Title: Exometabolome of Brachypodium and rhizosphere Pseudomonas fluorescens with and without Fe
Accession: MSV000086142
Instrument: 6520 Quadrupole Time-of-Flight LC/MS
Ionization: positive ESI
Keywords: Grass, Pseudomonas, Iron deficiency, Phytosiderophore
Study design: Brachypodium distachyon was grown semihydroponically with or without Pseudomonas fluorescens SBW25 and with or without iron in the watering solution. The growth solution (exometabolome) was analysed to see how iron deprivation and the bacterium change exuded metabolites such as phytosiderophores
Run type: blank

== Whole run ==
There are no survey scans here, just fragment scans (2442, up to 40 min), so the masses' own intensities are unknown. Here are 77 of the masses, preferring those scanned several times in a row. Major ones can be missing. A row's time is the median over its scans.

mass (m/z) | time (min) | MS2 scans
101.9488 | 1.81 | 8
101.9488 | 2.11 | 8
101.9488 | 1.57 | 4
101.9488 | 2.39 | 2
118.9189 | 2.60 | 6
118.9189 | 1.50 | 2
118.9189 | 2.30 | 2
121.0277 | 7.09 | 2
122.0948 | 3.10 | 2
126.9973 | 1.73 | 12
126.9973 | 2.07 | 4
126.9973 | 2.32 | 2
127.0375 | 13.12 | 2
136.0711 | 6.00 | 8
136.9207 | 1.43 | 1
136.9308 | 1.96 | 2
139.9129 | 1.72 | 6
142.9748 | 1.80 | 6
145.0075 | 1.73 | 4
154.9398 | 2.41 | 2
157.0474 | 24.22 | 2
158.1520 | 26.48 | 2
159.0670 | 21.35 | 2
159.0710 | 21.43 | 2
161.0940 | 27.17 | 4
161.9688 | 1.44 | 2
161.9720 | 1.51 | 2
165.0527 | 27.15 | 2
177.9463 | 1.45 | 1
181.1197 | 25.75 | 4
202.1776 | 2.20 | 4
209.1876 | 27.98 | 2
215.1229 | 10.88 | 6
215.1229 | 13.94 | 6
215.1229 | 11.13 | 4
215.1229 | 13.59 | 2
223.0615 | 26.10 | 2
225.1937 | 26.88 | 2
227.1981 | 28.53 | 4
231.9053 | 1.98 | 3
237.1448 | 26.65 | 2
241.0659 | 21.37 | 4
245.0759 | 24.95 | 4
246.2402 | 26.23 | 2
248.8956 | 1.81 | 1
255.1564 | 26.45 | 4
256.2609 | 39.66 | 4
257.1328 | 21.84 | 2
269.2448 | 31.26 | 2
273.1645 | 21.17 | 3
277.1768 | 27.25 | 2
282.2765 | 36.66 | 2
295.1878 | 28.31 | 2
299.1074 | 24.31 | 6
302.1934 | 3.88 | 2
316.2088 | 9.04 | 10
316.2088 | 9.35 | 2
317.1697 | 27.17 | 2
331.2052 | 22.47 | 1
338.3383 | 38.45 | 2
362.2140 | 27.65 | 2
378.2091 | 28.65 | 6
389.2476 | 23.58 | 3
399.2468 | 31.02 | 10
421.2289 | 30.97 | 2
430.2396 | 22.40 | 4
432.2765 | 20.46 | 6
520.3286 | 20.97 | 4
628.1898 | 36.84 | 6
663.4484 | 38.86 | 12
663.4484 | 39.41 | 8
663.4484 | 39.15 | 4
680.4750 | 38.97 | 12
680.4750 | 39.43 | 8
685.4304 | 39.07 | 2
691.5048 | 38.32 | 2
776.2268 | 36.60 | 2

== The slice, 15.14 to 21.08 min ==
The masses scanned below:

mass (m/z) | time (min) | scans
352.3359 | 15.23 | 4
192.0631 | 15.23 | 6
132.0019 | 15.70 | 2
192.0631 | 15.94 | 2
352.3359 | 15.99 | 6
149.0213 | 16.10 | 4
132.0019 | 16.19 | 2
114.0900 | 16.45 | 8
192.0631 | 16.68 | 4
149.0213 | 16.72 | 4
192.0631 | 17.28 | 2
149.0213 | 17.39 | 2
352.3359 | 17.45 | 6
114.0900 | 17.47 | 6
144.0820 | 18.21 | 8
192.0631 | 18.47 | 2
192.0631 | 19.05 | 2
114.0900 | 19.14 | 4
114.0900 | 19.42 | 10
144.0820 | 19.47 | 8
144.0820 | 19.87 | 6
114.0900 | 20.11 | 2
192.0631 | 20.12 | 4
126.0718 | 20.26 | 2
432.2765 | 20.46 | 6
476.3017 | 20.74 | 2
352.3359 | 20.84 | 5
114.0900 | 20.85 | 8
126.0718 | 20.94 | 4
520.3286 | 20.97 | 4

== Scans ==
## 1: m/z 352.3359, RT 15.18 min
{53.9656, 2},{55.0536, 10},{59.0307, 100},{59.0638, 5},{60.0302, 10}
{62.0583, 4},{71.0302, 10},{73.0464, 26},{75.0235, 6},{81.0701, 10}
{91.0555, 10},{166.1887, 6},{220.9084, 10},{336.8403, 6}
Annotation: Small ions: 81.0701 C6H9+, 55.0536 C4H7+.

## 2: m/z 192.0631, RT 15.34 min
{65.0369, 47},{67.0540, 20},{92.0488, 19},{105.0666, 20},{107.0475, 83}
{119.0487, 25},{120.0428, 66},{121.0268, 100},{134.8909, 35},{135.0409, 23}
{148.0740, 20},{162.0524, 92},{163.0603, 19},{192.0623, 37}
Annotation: Ion formula probably C10H10NO3+. A better scan would help confirm this.

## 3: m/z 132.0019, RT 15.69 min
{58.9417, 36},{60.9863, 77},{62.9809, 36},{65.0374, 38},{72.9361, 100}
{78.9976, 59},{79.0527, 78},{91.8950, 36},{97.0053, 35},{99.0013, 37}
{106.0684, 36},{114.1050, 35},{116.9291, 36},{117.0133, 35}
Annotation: Likely inorganic or metal-containing ion. A better scan would help confirm this.

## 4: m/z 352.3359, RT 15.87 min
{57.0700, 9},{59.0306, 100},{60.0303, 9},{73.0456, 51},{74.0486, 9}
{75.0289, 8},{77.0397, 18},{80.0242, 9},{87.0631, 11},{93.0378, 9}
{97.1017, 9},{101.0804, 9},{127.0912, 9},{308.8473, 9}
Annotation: Small ions: 101.0804 C3H9N4+, 57.0700 C4H9+.

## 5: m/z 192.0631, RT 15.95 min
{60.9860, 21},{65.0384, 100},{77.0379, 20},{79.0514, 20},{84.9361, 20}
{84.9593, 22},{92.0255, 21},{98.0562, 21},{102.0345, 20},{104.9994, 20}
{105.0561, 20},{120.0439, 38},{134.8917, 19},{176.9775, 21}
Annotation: Ion formula probably C10H10NO3+. A better scan would help confirm this.

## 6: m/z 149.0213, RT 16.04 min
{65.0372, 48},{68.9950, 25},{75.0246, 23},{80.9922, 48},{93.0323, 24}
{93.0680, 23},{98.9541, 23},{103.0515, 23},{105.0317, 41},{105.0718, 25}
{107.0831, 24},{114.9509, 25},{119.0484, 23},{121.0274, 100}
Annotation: Ion formula probably C8H5O3+. A better scan would help confirm this. Some main peaks are unassigned, so the spectrum may be mixed.

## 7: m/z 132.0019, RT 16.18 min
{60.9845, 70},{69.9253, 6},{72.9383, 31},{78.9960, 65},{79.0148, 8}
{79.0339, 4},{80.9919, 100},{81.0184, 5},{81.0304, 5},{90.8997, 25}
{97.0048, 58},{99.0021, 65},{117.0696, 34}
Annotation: Likely inorganic or metal-containing ion. A better scan would help confirm this.

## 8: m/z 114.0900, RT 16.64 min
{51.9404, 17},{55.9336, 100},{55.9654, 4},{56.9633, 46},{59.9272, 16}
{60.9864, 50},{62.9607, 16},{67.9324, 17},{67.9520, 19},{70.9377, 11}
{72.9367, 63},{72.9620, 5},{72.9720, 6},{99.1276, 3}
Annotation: Likely inorganic or metal-containing ion.

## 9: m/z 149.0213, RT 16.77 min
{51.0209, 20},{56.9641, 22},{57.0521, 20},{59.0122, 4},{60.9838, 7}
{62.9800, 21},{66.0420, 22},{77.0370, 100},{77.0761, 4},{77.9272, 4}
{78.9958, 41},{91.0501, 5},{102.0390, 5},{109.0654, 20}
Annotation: Ion formula probably C8H5O3+. A better scan would help confirm this. Some main peaks are unassigned, so the spectrum may be mixed.

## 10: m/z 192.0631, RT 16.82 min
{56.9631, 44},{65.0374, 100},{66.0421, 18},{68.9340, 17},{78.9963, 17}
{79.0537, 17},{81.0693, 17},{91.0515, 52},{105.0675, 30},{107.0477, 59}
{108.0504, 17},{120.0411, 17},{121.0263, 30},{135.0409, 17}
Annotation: Ion formula probably C10H10NO3+. A better scan would help confirm this. Some main peaks are unassigned, so the spectrum may be mixed.

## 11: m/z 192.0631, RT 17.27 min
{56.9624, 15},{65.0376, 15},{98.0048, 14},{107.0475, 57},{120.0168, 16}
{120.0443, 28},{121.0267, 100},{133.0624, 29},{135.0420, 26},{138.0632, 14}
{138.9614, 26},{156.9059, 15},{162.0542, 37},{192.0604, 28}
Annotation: Likely formula C10H9NO3 ([M+H]+, ion C10H10NO3+). A better scan would help confirm this.
Fragment ions:
  65.0376 C5H5+
  107.0475 C7H7O+ loss of C3H3NO2
  120.0443 C7H6NO+ loss of C3H4O2
  121.0267 C7H5O2+ loss of C3H5NO
  135.0420 C8H7O2+ loss of C2H3NO
  162.0542 C9H8NO2+ loss of CH2O

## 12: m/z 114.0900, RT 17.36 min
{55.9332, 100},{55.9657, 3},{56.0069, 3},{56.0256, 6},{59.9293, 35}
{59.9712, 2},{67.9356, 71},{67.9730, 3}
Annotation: Likely inorganic or metal-containing ion.

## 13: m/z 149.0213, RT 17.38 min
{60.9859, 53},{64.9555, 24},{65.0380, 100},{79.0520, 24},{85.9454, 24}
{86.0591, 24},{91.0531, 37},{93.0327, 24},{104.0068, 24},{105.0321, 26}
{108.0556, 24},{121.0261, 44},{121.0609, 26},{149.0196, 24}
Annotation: Ion formula probably C8H5O3+. A better scan would help confirm this. Some main peaks are unassigned, so the spectrum may be mixed.

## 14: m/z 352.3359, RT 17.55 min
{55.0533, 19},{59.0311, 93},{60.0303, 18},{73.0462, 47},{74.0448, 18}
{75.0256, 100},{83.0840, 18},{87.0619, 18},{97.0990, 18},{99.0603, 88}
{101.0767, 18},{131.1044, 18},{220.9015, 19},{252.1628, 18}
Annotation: Small ions: 83.0840 C6H11+, 55.0533 C4H7+.

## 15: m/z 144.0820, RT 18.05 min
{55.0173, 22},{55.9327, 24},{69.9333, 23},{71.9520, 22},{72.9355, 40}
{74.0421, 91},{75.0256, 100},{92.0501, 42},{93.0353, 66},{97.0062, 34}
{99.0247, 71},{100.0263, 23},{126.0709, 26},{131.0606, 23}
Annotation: Mass differences fit H2O to 126.0709, C2H7N to 99.0247.

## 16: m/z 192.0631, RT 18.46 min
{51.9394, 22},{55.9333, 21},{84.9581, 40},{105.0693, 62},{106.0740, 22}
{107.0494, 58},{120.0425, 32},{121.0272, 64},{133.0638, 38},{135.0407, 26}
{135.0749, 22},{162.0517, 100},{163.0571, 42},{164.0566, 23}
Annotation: Ion formula probably C10H10NO3+. A better scan would help confirm this.

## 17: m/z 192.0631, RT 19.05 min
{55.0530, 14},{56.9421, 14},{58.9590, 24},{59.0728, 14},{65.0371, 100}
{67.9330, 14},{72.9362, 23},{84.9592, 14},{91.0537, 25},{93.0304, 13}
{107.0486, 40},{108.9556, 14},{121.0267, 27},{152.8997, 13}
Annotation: Ion formula probably C10H10NO3+. This spectrum alone may not be enough to confirm it.
Fragment ions:
  55.0530 C4H7+
  65.0371 C5H5+
  91.0537 C7H7+
  107.0486 C7H7O+ loss of C3H3NO2
  121.0267 C7H5O2+ loss of C3H5NO

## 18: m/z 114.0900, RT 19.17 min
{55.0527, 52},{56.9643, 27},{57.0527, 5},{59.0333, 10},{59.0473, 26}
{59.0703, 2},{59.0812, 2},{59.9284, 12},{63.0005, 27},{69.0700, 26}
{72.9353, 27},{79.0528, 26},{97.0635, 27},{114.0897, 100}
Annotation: Composition C6H12NO+; not identified further.
Fragment ions:
  55.0527 C4H7+ loss of C2H5NO
  69.0700 C5H9+ loss of CH3NO
  79.0528 C6H7+ loss of H2O + NH3
  97.0635 C6H9O+ loss of NH3
  114.0897 C6H12NO+ (precursor)

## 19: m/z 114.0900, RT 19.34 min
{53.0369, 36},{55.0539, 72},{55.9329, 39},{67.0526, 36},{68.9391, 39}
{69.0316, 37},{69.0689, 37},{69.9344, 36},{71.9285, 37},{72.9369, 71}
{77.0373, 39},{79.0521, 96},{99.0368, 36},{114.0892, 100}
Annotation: Composition C6H12NO+; not identified further. Some main peaks are unassigned, so the spectrum may be mixed.

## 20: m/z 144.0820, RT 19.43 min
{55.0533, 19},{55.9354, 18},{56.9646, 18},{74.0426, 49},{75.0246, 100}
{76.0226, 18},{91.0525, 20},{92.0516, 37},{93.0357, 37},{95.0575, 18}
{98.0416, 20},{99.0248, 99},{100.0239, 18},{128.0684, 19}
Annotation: Mass differences fit C2H7N to 99.0248. Small ions: 55.0533 C4H7+.

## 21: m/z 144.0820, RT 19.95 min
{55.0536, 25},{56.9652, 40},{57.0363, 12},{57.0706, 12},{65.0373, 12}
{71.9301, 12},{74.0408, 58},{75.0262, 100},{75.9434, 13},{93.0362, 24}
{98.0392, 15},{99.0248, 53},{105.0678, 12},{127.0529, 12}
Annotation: Mass differences fit C2H7N to 99.0248. Small ions: 55.0536 C4H7+.

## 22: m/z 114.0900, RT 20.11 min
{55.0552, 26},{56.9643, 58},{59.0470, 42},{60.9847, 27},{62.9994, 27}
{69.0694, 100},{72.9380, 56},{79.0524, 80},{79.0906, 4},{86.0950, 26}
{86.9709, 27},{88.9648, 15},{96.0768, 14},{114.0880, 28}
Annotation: Likely formula C6H11NO ([M+H]+, ion C6H12NO+).

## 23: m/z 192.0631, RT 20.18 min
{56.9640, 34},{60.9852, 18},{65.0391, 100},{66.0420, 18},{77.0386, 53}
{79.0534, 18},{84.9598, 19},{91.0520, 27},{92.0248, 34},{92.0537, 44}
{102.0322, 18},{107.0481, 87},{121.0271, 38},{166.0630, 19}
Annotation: Likely formula C10H9NO3 ([M+H]+, ion C10H10NO3+). A better scan would help confirm this.
Fragment ions:
  65.0391 C5H5+
  77.0386 C6H5+
  79.0534 C6H7+
  92.0248 C6H4O+•
  102.0322 C7H4N+ loss of C3H6O3
  107.0481 C7H7O+ loss of C3H3NO2
  121.0271 C7H5O2+ loss of C3H5NO

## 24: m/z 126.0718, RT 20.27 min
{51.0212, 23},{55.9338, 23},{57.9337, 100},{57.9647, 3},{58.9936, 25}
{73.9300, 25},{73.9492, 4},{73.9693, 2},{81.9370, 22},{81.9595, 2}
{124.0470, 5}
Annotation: Likely inorganic or metal-containing ion. A better scan would help confirm this.

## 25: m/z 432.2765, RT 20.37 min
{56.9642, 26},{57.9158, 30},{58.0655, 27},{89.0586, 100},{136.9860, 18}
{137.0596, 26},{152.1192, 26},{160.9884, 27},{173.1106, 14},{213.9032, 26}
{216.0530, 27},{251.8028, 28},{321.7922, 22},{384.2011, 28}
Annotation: Small ions: 137.0596 C8H9O2+, 89.0586 C4H9O2+, 58.0655 C3H8N+. Possible markers: 89.0586 (polyethylene glycol unit).

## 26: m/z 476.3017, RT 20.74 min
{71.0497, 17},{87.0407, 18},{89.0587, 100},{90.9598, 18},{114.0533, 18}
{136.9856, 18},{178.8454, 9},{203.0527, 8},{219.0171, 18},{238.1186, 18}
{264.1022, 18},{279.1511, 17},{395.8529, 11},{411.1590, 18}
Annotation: Likely decaethylene glycol, OCCOCCOCCOCCOCCOCCOCCOCCOCCOCCO (C20H42O11, [M+NH4]+).
Candidates for C20H42O11 [M+NH4]+, with the chance of each:
  0.83 decaethylene glycol, OCCOCCOCCOCCOCCOCCOCCOCCOCCOCCO
  0.17 none of these
Fragment ions:
  89.0587 C4H9O2+
  203.0527 C8H11O6+
  238.1186 C13H18O4+•

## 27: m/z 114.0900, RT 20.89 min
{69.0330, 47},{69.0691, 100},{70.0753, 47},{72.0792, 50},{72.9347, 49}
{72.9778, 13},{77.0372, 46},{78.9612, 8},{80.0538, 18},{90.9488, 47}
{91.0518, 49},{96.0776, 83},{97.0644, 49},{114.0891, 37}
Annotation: Likely formula C6H11NO ([M+H]+, ion C6H12NO+).

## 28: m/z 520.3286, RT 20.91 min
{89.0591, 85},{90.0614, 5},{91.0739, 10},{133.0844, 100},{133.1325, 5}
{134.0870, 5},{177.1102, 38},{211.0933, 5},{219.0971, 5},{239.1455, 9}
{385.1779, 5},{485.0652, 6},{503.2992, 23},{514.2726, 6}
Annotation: Level 3: C22H46O12 | [M+NH4]+ | undecaethylene glycol or isomer | OCCOCCOCCOCCOCCOCCOCCOCCOCCOCCOCCO.
Fragment ions:
  89.0591 C4H9O2+
  133.0844 C6H13O3+
  177.1102 C8H17O4+

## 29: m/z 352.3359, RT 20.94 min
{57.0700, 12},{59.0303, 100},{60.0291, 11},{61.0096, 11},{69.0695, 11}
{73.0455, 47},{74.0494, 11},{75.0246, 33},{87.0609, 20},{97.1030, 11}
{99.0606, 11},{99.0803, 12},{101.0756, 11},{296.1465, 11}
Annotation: Small ions: 99.0803 C6H11O+, 69.0695 C5H9+, 57.0700 C4H9+.

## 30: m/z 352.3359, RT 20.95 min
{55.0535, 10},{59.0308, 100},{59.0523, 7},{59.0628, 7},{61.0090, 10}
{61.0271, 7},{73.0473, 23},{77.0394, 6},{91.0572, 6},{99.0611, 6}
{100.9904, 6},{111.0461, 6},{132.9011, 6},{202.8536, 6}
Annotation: Small ions: 61.0271 C2H5O2+, 55.0535 C4H7+.

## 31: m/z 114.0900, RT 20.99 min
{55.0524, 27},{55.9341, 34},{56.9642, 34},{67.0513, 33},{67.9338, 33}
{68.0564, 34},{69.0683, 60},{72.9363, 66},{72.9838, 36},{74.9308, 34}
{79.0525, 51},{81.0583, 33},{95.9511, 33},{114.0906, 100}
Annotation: Ion formula probably C6H12NO+. Some main peaks are unassigned, so the spectrum may be mixed.

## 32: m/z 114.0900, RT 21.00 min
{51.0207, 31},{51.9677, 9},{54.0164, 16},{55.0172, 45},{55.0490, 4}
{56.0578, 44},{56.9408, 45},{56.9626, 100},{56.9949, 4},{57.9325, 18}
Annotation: Composition C6H12NO+; not identified further. A better scan would help confirm this. Some main peaks are unassigned, so the spectrum may be mixed.

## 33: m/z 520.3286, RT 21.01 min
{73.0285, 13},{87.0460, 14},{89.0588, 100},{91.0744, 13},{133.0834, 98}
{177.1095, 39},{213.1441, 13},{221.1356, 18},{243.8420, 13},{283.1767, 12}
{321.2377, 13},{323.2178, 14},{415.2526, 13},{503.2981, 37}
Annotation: Likely undecaethylene glycol, OCCOCCOCCOCCOCCOCCOCCOCCOCCOCCOCCO (C22H46O12, [M+NH4]+).

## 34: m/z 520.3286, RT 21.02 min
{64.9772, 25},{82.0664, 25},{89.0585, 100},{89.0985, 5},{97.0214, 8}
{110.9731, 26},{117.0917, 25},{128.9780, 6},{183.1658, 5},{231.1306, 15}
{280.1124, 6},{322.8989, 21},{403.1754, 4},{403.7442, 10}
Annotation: Likely undecaethylene glycol, OCCOCCOCCOCCOCCOCCOCCOCCOCCOCCOCCO (C22H46O12, [M+NH4]+).

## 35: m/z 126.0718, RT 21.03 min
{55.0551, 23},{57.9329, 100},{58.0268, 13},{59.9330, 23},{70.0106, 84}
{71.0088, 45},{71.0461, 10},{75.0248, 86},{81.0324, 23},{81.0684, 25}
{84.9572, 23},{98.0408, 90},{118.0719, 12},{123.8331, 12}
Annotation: Likely inorganic or metal-containing ion. A better scan would help confirm this.

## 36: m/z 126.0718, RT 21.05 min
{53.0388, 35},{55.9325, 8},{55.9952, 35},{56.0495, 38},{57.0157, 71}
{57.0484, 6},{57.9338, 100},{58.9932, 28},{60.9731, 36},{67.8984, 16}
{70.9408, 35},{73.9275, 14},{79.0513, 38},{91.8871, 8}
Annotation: Likely inorganic or metal-containing ion. A better scan would help confirm this.

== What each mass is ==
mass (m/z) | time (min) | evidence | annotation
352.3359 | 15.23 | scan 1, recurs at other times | unlabelled (perhaps background, or a peak's tail)
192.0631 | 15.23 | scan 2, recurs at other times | tentatively C10H10NO3+ (perhaps background, or a peak's tail)
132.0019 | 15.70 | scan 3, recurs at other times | probably an inorganic or metal-containing ion (perhaps background, or a peak's tail)
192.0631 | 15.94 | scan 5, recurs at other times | tentatively C10H10NO3+ (perhaps background, or a peak's tail)
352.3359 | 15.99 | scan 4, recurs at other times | unlabelled (perhaps background, or a peak's tail)
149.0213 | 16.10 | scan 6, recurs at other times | tentatively C8H5O3+ (the spectrum may be mixed) (perhaps background, or a peak's tail)
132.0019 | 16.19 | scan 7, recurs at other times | probably an inorganic or metal-containing ion (perhaps background, or a peak's tail)
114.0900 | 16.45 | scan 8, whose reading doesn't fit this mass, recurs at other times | unlabelled (perhaps background, or a peak's tail)
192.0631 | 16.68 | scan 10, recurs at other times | tentatively C10H10NO3+ (the spectrum may be mixed) (perhaps background, or a peak's tail)
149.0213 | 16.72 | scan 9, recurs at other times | tentatively C8H5O3+ (the spectrum may be mixed) (perhaps background, or a peak's tail)
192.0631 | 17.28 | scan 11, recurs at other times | probably C10H9NO3 [M+H]+ (perhaps background, or a peak's tail)
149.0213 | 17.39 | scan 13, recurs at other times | tentatively C8H5O3+ (the spectrum may be mixed) (perhaps background, or a peak's tail)
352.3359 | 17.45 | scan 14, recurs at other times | unlabelled (perhaps background, or a peak's tail)
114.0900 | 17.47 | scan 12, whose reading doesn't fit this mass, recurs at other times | unlabelled (perhaps background, or a peak's tail)
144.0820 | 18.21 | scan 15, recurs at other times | unlabelled (perhaps background, or a peak's tail)
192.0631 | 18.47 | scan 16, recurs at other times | tentatively C10H10NO3+ (perhaps background, or a peak's tail)
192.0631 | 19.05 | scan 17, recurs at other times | tentatively C10H10NO3+ (perhaps background, or a peak's tail)
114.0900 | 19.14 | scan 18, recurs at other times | C6H12NO+ (perhaps background, or a peak's tail)
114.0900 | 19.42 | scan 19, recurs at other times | probably C6H12NO+ (the spectrum may be mixed) (perhaps background, or a peak's tail)
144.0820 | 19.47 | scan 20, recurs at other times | unlabelled (perhaps background, or a peak's tail)
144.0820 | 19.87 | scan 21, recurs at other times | unlabelled (perhaps background, or a peak's tail)
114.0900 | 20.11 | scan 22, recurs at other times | probably C6H11NO [M+H]+ (perhaps background, or a peak's tail)
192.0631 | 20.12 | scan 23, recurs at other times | probably C10H9NO3 [M+H]+ (perhaps background, or a peak's tail)
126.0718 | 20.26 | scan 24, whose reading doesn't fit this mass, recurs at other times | unlabelled (perhaps background, or a peak's tail)
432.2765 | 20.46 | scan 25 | unlabelled
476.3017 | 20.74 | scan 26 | likely decaethylene glycol, C20H42O11 [M+NH4]+, usually a lab contaminant
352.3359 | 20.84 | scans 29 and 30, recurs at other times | unlabelled (perhaps background, or a peak's tail)
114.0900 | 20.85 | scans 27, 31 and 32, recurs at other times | probably C6H11NO [M+H]+ (perhaps background, or a peak's tail)
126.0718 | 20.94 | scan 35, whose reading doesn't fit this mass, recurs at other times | unlabelled (perhaps background, or a peak's tail)
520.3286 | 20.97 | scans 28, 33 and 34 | likely undecaethylene glycol, C22H46O12 [M+NH4]+, usually a lab contaminant